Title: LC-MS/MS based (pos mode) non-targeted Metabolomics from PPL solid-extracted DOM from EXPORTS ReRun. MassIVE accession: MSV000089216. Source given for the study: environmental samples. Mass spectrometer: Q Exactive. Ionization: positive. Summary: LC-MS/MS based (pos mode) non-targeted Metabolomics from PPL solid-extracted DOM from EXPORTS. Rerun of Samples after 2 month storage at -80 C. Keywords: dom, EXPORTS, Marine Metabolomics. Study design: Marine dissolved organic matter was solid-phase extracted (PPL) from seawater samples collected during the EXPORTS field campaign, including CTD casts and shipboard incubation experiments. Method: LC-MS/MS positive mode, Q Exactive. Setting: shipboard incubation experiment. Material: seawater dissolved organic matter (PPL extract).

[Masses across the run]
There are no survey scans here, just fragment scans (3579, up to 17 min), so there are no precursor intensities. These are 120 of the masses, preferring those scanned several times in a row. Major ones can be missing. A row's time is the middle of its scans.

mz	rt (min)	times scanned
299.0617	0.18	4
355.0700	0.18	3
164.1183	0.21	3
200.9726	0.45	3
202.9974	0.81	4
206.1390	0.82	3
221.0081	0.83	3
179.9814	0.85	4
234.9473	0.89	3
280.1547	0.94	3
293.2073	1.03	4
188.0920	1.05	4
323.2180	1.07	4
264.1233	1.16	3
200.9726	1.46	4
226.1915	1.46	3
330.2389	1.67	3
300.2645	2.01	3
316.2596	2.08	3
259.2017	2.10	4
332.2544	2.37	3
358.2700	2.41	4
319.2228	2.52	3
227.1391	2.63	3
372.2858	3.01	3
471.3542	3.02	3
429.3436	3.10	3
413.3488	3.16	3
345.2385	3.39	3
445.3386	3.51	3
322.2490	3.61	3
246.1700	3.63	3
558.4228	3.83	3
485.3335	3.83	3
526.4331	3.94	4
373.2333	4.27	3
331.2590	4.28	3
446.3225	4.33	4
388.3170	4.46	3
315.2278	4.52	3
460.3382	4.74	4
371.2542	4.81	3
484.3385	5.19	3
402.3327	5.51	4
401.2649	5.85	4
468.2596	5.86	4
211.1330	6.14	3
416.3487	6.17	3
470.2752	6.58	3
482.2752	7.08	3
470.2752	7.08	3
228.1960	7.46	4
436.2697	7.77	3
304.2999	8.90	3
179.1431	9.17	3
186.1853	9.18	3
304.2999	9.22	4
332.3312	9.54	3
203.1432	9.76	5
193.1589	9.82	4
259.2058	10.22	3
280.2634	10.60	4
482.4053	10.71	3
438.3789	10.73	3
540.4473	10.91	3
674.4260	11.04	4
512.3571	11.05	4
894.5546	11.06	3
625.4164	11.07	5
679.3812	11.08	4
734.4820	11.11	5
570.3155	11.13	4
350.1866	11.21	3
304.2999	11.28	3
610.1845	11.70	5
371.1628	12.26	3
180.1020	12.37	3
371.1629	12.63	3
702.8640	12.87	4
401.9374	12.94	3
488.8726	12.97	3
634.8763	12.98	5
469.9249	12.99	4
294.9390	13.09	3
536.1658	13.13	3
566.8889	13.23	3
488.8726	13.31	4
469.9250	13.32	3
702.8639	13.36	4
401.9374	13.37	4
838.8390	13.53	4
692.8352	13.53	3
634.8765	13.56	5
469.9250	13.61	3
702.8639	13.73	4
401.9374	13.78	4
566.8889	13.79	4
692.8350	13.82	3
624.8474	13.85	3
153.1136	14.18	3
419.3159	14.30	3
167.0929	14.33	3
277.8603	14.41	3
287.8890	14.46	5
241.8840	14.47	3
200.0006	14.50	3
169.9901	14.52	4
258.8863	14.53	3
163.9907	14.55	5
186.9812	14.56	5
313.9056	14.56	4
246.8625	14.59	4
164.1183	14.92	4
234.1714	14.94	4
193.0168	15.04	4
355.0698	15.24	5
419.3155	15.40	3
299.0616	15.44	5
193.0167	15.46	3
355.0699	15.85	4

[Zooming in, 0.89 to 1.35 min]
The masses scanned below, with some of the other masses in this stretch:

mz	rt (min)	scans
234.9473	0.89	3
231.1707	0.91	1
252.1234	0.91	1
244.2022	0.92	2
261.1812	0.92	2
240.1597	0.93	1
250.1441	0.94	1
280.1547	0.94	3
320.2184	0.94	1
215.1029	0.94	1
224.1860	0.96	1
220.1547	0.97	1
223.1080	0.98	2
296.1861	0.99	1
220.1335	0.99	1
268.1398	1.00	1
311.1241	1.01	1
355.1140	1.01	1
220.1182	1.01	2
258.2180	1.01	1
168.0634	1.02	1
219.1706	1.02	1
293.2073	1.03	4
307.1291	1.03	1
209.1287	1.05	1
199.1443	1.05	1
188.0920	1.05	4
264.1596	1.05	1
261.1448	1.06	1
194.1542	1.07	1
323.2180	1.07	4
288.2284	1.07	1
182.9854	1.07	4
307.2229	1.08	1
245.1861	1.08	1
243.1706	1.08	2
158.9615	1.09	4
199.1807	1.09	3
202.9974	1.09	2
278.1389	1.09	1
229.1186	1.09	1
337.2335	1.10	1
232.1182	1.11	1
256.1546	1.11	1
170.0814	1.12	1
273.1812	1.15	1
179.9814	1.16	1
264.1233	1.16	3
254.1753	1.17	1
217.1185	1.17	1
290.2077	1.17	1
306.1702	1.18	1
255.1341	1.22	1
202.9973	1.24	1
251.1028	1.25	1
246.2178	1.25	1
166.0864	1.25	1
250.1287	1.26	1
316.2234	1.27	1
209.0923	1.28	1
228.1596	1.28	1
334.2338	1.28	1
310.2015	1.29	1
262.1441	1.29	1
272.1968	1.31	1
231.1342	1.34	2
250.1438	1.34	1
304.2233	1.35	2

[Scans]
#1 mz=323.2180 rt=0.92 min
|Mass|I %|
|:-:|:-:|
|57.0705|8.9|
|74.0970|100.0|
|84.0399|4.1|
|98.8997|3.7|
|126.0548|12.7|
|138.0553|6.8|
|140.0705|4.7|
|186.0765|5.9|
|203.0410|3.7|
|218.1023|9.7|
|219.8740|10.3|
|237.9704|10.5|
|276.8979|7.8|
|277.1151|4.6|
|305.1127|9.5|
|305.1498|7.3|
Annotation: Small ions: 74.0970 C4H12N+. Candidate ion formulas, none certain: C14H31N2O6+ 0.16.

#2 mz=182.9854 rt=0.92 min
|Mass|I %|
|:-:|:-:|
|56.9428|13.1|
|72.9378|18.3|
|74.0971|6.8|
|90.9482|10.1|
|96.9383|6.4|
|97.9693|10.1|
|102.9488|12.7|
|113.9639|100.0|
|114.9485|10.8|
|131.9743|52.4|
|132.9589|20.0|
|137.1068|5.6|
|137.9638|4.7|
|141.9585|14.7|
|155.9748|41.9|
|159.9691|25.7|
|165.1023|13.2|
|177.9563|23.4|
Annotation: Reads as inorganic or metal-containing ion. Confidence 0.80.

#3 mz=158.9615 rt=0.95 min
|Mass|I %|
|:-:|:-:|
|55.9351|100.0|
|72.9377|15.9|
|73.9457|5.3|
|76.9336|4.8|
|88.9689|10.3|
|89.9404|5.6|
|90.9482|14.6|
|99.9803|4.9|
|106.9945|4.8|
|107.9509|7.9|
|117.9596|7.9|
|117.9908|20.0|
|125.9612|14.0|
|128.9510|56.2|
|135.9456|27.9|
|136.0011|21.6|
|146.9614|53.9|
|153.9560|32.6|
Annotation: Reads as salt cluster ion. Confidence 0.80.

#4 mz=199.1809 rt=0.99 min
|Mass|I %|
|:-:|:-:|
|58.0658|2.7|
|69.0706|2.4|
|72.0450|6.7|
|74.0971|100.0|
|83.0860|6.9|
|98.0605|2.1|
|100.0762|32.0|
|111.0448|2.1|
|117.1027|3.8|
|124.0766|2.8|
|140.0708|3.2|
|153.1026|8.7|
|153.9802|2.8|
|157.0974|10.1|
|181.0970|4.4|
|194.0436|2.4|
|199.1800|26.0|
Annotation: Ion C11H23N2O+, likely [M+H]+ of C11H22N2O; structure open. Confidence 0.93. Class: Organic carbonic acids and derivatives.
Peak assignments:
  72.0450 = C3H6NO+
  74.0971 = C4H12N+
  83.0860 = C6H11+
  100.0762 = C5H10NO+
  199.1800 = C11H23N2O+ (precursor)
Candidates for C11H22N2O [M+H]+, with the chance of each:
  3-cyclohexyl-1,1-diethylurea, CCN(CC)C(=O)NC1CCCCC1: 0.20
  something else: 0.80

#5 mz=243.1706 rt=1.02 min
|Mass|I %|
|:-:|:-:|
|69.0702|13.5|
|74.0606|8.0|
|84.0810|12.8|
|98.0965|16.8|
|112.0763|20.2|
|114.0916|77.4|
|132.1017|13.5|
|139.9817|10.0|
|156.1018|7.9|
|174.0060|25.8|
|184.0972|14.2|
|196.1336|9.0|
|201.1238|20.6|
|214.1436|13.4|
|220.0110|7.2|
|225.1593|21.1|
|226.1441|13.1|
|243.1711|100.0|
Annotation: The ion is C12H23N2O3+. Confidence 0.92.
Peak assignments:
  69.0702 = C5H9+
  74.0606 = C3H8NO+
  84.0810 = C5H10N+
  98.0965 = C6H12N+
  112.0763 = C6H10NO+
  114.0916 = C6H12NO+
  132.1017 = C6H14NO2+
  156.1018 = C8H14NO2+
  184.0972 = C9H14NO3+
  196.1336 = C11H18NO2+
  201.1238 = C9H17N2O3+
  214.1436 = C11H20NO3+
  226.1441 = C12H20NO3+
  243.1711 = C12H23N2O3+ (precursor)

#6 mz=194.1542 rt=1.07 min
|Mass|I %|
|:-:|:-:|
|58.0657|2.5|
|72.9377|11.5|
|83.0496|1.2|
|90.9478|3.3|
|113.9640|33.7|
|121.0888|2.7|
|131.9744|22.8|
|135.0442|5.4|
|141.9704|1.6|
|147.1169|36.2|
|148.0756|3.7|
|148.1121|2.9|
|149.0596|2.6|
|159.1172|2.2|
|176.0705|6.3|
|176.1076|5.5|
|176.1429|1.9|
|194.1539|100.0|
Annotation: Best ion formula, uncertain: C12H20NO+.

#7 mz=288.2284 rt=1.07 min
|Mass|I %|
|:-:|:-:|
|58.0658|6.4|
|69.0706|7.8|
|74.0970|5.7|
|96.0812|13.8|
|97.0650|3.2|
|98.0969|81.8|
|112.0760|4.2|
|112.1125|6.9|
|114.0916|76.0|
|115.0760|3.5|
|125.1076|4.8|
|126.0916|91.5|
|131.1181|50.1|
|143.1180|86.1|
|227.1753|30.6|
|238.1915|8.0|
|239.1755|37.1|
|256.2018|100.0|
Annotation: Precursor loses CH4O to 256.2018. Small ions: 143.1180 C7H15N2O+, 131.1181 C6H15N2O+, 126.0916 C7H12NO+, 114.0916 C6H12NO+, 112.1125 C7H14N+, 98.0969 C6H12N+, 96.0812 C6H10N+, 74.0970 C4H12N+, 69.0706 C5H9+.

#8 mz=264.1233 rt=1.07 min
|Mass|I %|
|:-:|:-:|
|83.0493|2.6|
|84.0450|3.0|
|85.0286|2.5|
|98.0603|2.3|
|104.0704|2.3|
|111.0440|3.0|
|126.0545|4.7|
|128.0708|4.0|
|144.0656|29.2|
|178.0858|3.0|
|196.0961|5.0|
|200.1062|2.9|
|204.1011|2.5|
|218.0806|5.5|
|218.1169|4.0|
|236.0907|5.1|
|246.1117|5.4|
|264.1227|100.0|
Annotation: The ion is C14H18NO4+. Confidence 1.00.
Peak assignments:
  83.0493 = C5H7O+
  84.0450 = C4H6NO+
  85.0286 = C4H5O2+
  98.0603 = C5H8NO+
  104.0704 = C4H10NO2+
  111.0440 = C6H7O2+
  126.0545 = C6H8NO2+
  128.0708 = C6H10NO2+
  144.0656 = C6H10NO3+
  178.0858 = C10H12NO2+
  264.1227 = C14H18NO4+ (precursor)

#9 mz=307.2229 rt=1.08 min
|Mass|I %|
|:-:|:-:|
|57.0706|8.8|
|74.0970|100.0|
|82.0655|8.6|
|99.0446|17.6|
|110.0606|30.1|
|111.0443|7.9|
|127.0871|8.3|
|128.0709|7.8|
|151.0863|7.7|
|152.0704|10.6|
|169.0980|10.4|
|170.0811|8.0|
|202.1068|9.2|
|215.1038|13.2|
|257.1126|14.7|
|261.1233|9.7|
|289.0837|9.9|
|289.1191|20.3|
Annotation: Small ions: 99.0446 C5H7O2+, 82.0655 C5H8N+, 74.0970 C4H12N+. Candidate ion formulas, none certain: C14H31N2O5+ 0.11.

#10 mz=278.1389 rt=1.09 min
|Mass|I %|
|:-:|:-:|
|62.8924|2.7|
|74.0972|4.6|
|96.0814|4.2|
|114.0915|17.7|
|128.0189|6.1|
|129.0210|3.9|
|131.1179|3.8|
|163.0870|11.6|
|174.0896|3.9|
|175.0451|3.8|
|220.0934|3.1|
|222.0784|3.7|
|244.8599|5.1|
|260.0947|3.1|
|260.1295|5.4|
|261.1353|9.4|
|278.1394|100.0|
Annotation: Best ion formula, uncertain: C15H20NO4+.

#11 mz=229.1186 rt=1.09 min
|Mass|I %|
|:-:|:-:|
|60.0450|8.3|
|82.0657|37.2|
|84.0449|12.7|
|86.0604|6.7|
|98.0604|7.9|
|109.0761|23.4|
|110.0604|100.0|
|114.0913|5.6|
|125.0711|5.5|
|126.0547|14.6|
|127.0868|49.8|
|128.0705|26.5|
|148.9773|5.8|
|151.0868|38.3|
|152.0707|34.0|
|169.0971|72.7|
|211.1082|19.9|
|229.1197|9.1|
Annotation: The ion is C10H17N2O4+. Confidence 1.00.
Peak assignments:
  60.0450 = C2H6NO+
  82.0657 = C5H8N+
  84.0449 = C4H6NO+
  86.0604 = C4H8NO+
  98.0604 = C5H8NO+
  109.0761 = C6H9N2+
  110.0604 = C6H8NO+
  114.0913 = C6H12NO+
  125.0711 = C6H9N2O+
  126.0547 = C6H8NO2+
  127.0868 = C6H11N2O+
  128.0705 = C6H10NO2+
  151.0868 = C8H11N2O+
  152.0707 = C8H10NO2+
  169.0971 = C8H13N2O2+
  211.1082 = C10H15N2O3+
  229.1197 = C10H17N2O4+ (precursor)

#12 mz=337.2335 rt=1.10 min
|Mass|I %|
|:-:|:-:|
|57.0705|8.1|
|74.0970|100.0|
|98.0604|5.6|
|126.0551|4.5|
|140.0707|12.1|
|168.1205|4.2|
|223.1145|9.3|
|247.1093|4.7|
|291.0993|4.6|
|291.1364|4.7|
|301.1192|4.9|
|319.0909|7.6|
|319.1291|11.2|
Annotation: Small ions: 98.0604 C5H8NO+, 74.0970 C4H12N+. Candidate ion formulas, none certain: C15H33N2O6+ 0.23.

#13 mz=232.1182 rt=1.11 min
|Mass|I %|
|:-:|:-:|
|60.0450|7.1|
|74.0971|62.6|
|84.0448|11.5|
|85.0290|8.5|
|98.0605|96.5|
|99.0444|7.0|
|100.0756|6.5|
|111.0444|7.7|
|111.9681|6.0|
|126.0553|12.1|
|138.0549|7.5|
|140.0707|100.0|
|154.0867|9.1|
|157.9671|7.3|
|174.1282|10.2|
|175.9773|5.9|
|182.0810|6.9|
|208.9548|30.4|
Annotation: Best ion formula, uncertain: C10H18NO5+. Confidence 0.55.
Peak assignments:
  60.0450 = C2H6NO+
  74.0971 = C4H12N+
  84.0448 = C4H6NO+
  85.0290 = C4H5O2+
  98.0605 = C5H8NO+
  99.0444 = C5H7O2+
  100.0756 = C5H10NO+
  111.0444 = C6H7O2+
  126.0553 = C6H8NO2+
  138.0549 = C7H8NO2+
  140.0707 = C7H10NO2+
  154.0867 = C8H12NO2+
  182.0810 = C9H12NO3+

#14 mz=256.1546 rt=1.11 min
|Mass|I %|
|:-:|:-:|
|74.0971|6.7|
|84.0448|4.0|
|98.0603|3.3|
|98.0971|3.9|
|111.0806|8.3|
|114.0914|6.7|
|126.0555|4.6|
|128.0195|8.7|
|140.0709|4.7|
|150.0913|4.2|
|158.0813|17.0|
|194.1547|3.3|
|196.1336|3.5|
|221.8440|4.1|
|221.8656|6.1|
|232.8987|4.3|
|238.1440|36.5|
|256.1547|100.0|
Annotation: Best ion formula, uncertain: C13H22NO4+. Confidence 0.72.
Peak assignments:
  74.0971 = C4H12N+
  84.0448 = C4H6NO+
  98.0603 = C5H8NO+
  98.0971 = C6H12N+
  111.0806 = C7H11O+
  114.0914 = C6H12NO+
  126.0555 = C6H8NO2+
  140.0709 = C7H10NO2+
  150.0913 = C9H12NO+
  158.0813 = C7H12NO3+
  194.1547 = C12H20NO+
  196.1336 = C11H18NO2+
  238.1440 = C13H20NO3+
  256.1547 = C13H22NO4+ (precursor)

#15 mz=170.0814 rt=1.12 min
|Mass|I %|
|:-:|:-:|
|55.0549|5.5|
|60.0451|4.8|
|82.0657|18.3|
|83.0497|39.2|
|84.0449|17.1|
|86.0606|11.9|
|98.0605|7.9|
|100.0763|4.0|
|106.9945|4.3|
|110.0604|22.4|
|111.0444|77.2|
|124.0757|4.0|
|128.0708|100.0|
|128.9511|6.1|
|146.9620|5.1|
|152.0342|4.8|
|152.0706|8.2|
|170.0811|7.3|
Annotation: Level 3: related to the [M+H]+ ion of 2-Acetamidophenol, CC(=O)Nc1ccccc1O, with +H2O (+18.0106 Da). That gives C8H12NO3+. Likely change: water added: a hydrated form, or a less dehydrated ion of the same compound. The scaffold is a hypothesis.
Peak assignments:
  82.0657 = C5H8N+
  83.0497 = C5H7O+
  98.0605 = C5H8NO+
  100.0763 = C5H10NO+
  110.0604 = C6H8NO+
  111.0444 = C6H7O2+
  128.0708 = C6H10NO2+
  152.0706 = C8H10NO2+
  170.0811 = C8H12NO3+ (precursor)

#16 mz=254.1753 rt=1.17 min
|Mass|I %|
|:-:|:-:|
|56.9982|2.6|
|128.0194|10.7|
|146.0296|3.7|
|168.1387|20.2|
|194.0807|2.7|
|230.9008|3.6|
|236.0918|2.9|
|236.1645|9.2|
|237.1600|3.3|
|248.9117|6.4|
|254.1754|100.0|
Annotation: Best ion formula, uncertain: C14H24NO3+. This scan alone may not settle the call.

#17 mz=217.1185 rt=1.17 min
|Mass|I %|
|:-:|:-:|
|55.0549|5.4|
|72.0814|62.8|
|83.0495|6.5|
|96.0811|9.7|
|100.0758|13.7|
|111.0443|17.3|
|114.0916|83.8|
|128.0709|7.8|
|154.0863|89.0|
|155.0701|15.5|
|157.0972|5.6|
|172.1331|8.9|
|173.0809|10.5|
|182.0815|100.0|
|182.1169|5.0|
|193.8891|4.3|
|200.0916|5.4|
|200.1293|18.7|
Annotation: The ion is C9H17N2O4+. Confidence 0.97.
Peak assignments:
  55.0549 = C4H7+
  72.0814 = C4H10N+
  83.0495 = C5H7O+
  96.0811 = C6H10N+
  100.0758 = C5H10NO+
  111.0443 = C6H7O2+
  114.0916 = C6H12NO+
  128.0709 = C6H10NO2+
  154.0863 = C8H12NO2+
  155.0701 = C8H11O3+
  157.0972 = C7H13N2O2+
  173.0809 = C8H13O4+
  182.0815 = C9H12NO3+
  200.0916 = C9H14NO4+

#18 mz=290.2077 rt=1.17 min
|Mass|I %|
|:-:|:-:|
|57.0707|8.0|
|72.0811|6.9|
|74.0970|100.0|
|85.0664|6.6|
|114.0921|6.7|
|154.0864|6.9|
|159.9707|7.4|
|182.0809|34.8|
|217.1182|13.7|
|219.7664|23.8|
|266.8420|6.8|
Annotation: The ion is C13H28N3O4+. This ion alone may not settle the call. Confidence 0.94.
Peak assignments:
  57.0707 = C4H9+
  72.0811 = C4H10N+
  74.0970 = C4H12N+
  114.0921 = C6H12NO+
  154.0864 = C8H12NO2+
  217.1182 = C9H17N2O4+

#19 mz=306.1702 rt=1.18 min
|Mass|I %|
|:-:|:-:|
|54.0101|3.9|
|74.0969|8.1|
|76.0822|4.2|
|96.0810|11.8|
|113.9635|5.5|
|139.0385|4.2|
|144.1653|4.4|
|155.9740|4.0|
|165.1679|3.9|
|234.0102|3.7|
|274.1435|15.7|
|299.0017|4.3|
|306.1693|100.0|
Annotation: Best ion formula, uncertain: C17H24NO4+. Confidence 0.51.
Peak assignments:
  74.0969 = C4H12N+
  96.0810 = C6H10N+
  139.0385 = C7H7O3+
  274.1435 = C16H20NO3+
  306.1693 = C17H24NO4+ (precursor)

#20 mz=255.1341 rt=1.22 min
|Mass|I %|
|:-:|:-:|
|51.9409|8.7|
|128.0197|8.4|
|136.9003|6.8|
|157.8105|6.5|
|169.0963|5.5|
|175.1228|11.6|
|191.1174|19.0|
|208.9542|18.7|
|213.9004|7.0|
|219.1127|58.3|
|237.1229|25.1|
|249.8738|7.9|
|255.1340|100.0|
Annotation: Best ion formula, uncertain: C12H19N2O4+.

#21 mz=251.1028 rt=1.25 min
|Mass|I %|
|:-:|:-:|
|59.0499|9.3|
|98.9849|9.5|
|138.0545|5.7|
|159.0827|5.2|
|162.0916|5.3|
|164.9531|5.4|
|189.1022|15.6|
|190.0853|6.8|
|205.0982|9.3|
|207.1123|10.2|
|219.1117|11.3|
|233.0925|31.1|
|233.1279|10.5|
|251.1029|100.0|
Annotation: The ion is C12H15N2O4+. Confidence 1.00.
Peak assignments:
  59.0499 = C3H7O+
  138.0545 = C7H8NO2+
  162.0916 = C10H12NO+
  189.1022 = C11H13N2O+
  205.0982 = C11H13N2O2+
  233.0925 = C12H13N2O3+
  251.1029 = C12H15N2O4+ (precursor)

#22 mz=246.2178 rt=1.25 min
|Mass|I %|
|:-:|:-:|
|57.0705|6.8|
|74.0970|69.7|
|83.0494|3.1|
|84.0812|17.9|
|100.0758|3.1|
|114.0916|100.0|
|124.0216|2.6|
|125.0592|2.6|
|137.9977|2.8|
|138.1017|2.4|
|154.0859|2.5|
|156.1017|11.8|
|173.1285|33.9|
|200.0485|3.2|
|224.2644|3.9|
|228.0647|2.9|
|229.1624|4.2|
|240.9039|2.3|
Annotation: Small ions: 173.1285 C8H17N2O2+, 114.0916 C6H12NO+, 84.0812 C5H10N+, 74.0970 C4H12N+, 57.0705 C4H9+. Possible markers: 84.0812 (lysine or pipecolate immonium). Candidate ion formulas, none certain: C12H28N3O2+ 0.47.

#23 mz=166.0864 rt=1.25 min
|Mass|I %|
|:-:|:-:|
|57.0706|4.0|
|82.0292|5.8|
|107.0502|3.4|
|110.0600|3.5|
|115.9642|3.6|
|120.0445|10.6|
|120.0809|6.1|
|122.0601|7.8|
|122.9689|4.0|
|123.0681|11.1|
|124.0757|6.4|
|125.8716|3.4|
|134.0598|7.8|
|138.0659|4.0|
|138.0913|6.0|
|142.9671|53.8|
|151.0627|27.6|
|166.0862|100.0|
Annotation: Ion C9H12NO2+, likely [M+H]+ of C9H11NO2; structure open. Confidence 0.85.
Peak assignments:
  57.0706 = C4H9+
  82.0292 = C4H4NO+
  107.0502 = C7H7O+
  110.0600 = C6H8NO+
  120.0445 = C7H6NO+
  120.0809 = C8H10N+
  122.0601 = C7H8NO+
  123.0681 = C7H9NO+•
  124.0757 = C7H10NO+
  134.0598 = C8H8NO+
  138.0913 = C8H12NO+
  151.0627 = C8H9NO2+•
  166.0862 = C9H12NO2+ (precursor)
Candidates for C9H11NO2 [M+H]+, with the chance of each:
  4-(Dimethylamino)benzoic acid, CN(C)c1ccc(C(=O)O)cc1: 0.34
  something else: 0.66

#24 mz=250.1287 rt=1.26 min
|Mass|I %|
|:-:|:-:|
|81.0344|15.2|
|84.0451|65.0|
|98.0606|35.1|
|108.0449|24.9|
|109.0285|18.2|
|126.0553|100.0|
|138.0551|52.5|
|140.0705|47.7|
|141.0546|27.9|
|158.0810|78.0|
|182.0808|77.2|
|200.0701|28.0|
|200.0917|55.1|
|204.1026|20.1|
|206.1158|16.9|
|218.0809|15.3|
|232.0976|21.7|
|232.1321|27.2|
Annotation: Ion C10H20NO6+, likely [M+H]+ of C10H19NO6; structure open. Confidence 0.97. Class: Organooxygen compounds.
Peak assignments:
  81.0344 = C5H5O+
  84.0451 = C4H6NO+
  98.0606 = C5H8NO+
  108.0449 = C6H6NO+
  109.0285 = C6H5O2+
  126.0553 = C6H8NO2+
  138.0551 = C7H8NO2+
  140.0705 = C7H10NO2+
  141.0546 = C7H9O3+
  158.0810 = C7H12NO3+
  182.0808 = C9H12NO3+
  200.0917 = C9H14NO4+

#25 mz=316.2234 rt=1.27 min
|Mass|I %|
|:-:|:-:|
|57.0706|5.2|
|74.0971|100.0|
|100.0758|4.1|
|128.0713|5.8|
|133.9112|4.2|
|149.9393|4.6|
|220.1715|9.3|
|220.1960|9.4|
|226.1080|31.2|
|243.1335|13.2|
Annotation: Ion C15H30N3O4+, likely [M+H]+ of C15H29N3O4; structure open. This scan alone may not settle the call. Confidence 0.78.
Peak assignments:
  57.0706 = C4H9+
  74.0971 = C4H12N+
  100.0758 = C5H10NO+
  128.0713 = C6H10NO2+

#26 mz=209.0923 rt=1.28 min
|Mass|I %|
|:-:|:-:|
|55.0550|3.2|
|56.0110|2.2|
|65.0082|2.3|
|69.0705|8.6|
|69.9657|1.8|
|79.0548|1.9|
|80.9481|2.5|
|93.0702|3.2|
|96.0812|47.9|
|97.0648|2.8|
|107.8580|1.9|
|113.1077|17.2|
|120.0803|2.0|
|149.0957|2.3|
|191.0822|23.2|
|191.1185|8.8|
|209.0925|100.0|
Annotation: The ion is C10H13N2O3+. Confidence 0.98.
Peak assignments:
  55.0550 = C4H7+
  69.0705 = C5H9+
  93.0702 = C7H9+
  96.0812 = C6H10N+
  97.0648 = C6H9O+
  120.0803 = C8H10N+
  191.0822 = C10H11N2O2+
  209.0925 = C10H13N2O3+ (precursor)

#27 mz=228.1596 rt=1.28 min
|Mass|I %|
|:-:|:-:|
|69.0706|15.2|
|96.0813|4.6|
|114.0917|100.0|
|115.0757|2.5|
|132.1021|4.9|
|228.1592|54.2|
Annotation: The ion is C12H22NO3+. Confidence 1.00.
Peak assignments:
  69.0706 = C5H9+
  96.0813 = C6H10N+
  114.0917 = C6H12NO+
  132.1021 = C6H14NO2+
  228.1592 = C12H22NO3+ (precursor)

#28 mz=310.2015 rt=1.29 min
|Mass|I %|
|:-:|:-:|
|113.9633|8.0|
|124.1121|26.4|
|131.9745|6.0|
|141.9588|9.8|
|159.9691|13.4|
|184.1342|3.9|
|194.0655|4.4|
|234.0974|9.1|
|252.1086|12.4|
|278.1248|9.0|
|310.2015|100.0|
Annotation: Best ion formula, uncertain: C17H28NO4+.

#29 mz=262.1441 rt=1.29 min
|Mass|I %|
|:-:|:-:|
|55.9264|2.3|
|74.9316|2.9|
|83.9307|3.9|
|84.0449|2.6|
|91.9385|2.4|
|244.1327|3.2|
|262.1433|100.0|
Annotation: The ion is C15H20NO3+. This scan alone may not settle the call.

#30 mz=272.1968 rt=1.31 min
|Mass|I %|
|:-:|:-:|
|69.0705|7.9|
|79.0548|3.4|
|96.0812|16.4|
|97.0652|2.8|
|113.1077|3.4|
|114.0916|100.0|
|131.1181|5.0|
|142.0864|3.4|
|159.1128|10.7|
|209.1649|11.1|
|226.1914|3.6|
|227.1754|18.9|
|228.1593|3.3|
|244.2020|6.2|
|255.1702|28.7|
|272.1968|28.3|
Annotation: The ion is C13H26N3O3+. Confidence 0.95. Class: Carboxylic acids and derivatives.
Peak assignments:
  69.0705 = C5H9+
  96.0812 = C6H10N+
  114.0916 = C6H12NO+
  131.1181 = C6H15N2O+
  159.1128 = C7H15N2O2+
  209.1649 = C12H21N2O+
  227.1754 = C12H23N2O2+
  244.2020 = C12H26N3O2+
  255.1702 = C13H23N2O3+
  272.1968 = C13H26N3O3+ (precursor)
Candidates for C13H25N3O3 [M+H]+, with the chance of each:
  NC(=O)CCCCCNC(=O)CCCCCNC=O (in silico): 0.10
  something else: 0.90

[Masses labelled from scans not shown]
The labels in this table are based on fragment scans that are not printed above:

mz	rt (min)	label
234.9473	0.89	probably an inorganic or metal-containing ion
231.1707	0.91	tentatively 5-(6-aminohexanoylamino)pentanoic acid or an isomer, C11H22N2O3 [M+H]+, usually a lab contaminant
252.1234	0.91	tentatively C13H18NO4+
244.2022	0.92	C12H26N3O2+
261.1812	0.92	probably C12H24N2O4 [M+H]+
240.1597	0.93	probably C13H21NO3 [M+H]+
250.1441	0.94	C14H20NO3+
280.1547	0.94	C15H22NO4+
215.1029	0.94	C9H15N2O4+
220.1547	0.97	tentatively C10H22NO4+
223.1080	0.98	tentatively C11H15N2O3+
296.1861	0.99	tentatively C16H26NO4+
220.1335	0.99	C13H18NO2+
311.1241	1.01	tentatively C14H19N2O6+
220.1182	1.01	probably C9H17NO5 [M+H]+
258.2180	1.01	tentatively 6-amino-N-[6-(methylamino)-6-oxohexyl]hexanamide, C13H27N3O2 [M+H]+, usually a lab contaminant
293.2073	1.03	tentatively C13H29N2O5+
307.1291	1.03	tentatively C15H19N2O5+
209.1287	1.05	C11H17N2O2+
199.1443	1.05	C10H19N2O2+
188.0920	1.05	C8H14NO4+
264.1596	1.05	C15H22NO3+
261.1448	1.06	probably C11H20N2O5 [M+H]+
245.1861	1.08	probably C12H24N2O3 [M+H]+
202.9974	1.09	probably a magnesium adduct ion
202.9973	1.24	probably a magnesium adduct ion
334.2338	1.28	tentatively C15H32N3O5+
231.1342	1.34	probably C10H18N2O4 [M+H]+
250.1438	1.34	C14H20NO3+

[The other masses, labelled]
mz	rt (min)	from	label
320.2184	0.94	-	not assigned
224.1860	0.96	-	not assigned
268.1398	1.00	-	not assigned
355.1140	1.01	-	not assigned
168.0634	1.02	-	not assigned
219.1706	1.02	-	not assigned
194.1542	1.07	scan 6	tentatively C12H20NO+
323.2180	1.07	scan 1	not assigned
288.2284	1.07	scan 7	not assigned
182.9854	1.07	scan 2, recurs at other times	probably an inorganic or metal-containing ion (perhaps background, or a peak's tail)
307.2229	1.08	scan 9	not assigned
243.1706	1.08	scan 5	C12H23N2O3+
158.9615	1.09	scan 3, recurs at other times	probably a salt cluster ion (perhaps background, or a peak's tail)
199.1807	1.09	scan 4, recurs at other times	probably C11H22N2O [M+H]+ (perhaps background, or a peak's tail)
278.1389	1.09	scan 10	tentatively C15H20NO4+
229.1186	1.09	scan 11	C10H17N2O4+
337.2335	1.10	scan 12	not assigned
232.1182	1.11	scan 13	tentatively C10H18NO5+
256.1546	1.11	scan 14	tentatively C13H22NO4+
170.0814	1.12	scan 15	C8H12NO3+
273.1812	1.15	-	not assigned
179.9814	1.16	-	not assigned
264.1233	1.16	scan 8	C14H18NO4+
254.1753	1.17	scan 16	tentatively C14H24NO3+
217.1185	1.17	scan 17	C9H17N2O4+
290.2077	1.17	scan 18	probably C13H28N3O4+
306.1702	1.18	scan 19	tentatively C17H24NO4+
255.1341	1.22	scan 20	tentatively C12H19N2O4+
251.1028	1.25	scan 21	C12H15N2O4+
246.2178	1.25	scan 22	not assigned
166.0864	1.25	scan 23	probably C9H11NO2 [M+H]+
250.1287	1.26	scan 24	probably C10H19NO6 [M+H]+
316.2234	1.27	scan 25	probably C15H29N3O4 [M+H]+
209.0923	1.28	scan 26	C10H13N2O3+
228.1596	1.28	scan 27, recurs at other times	C12H22NO3+ (perhaps background, or a peak's tail)
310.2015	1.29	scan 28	tentatively C17H28NO4+
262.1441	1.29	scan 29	probably C15H20NO3+
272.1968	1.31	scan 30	C13H26N3O3+
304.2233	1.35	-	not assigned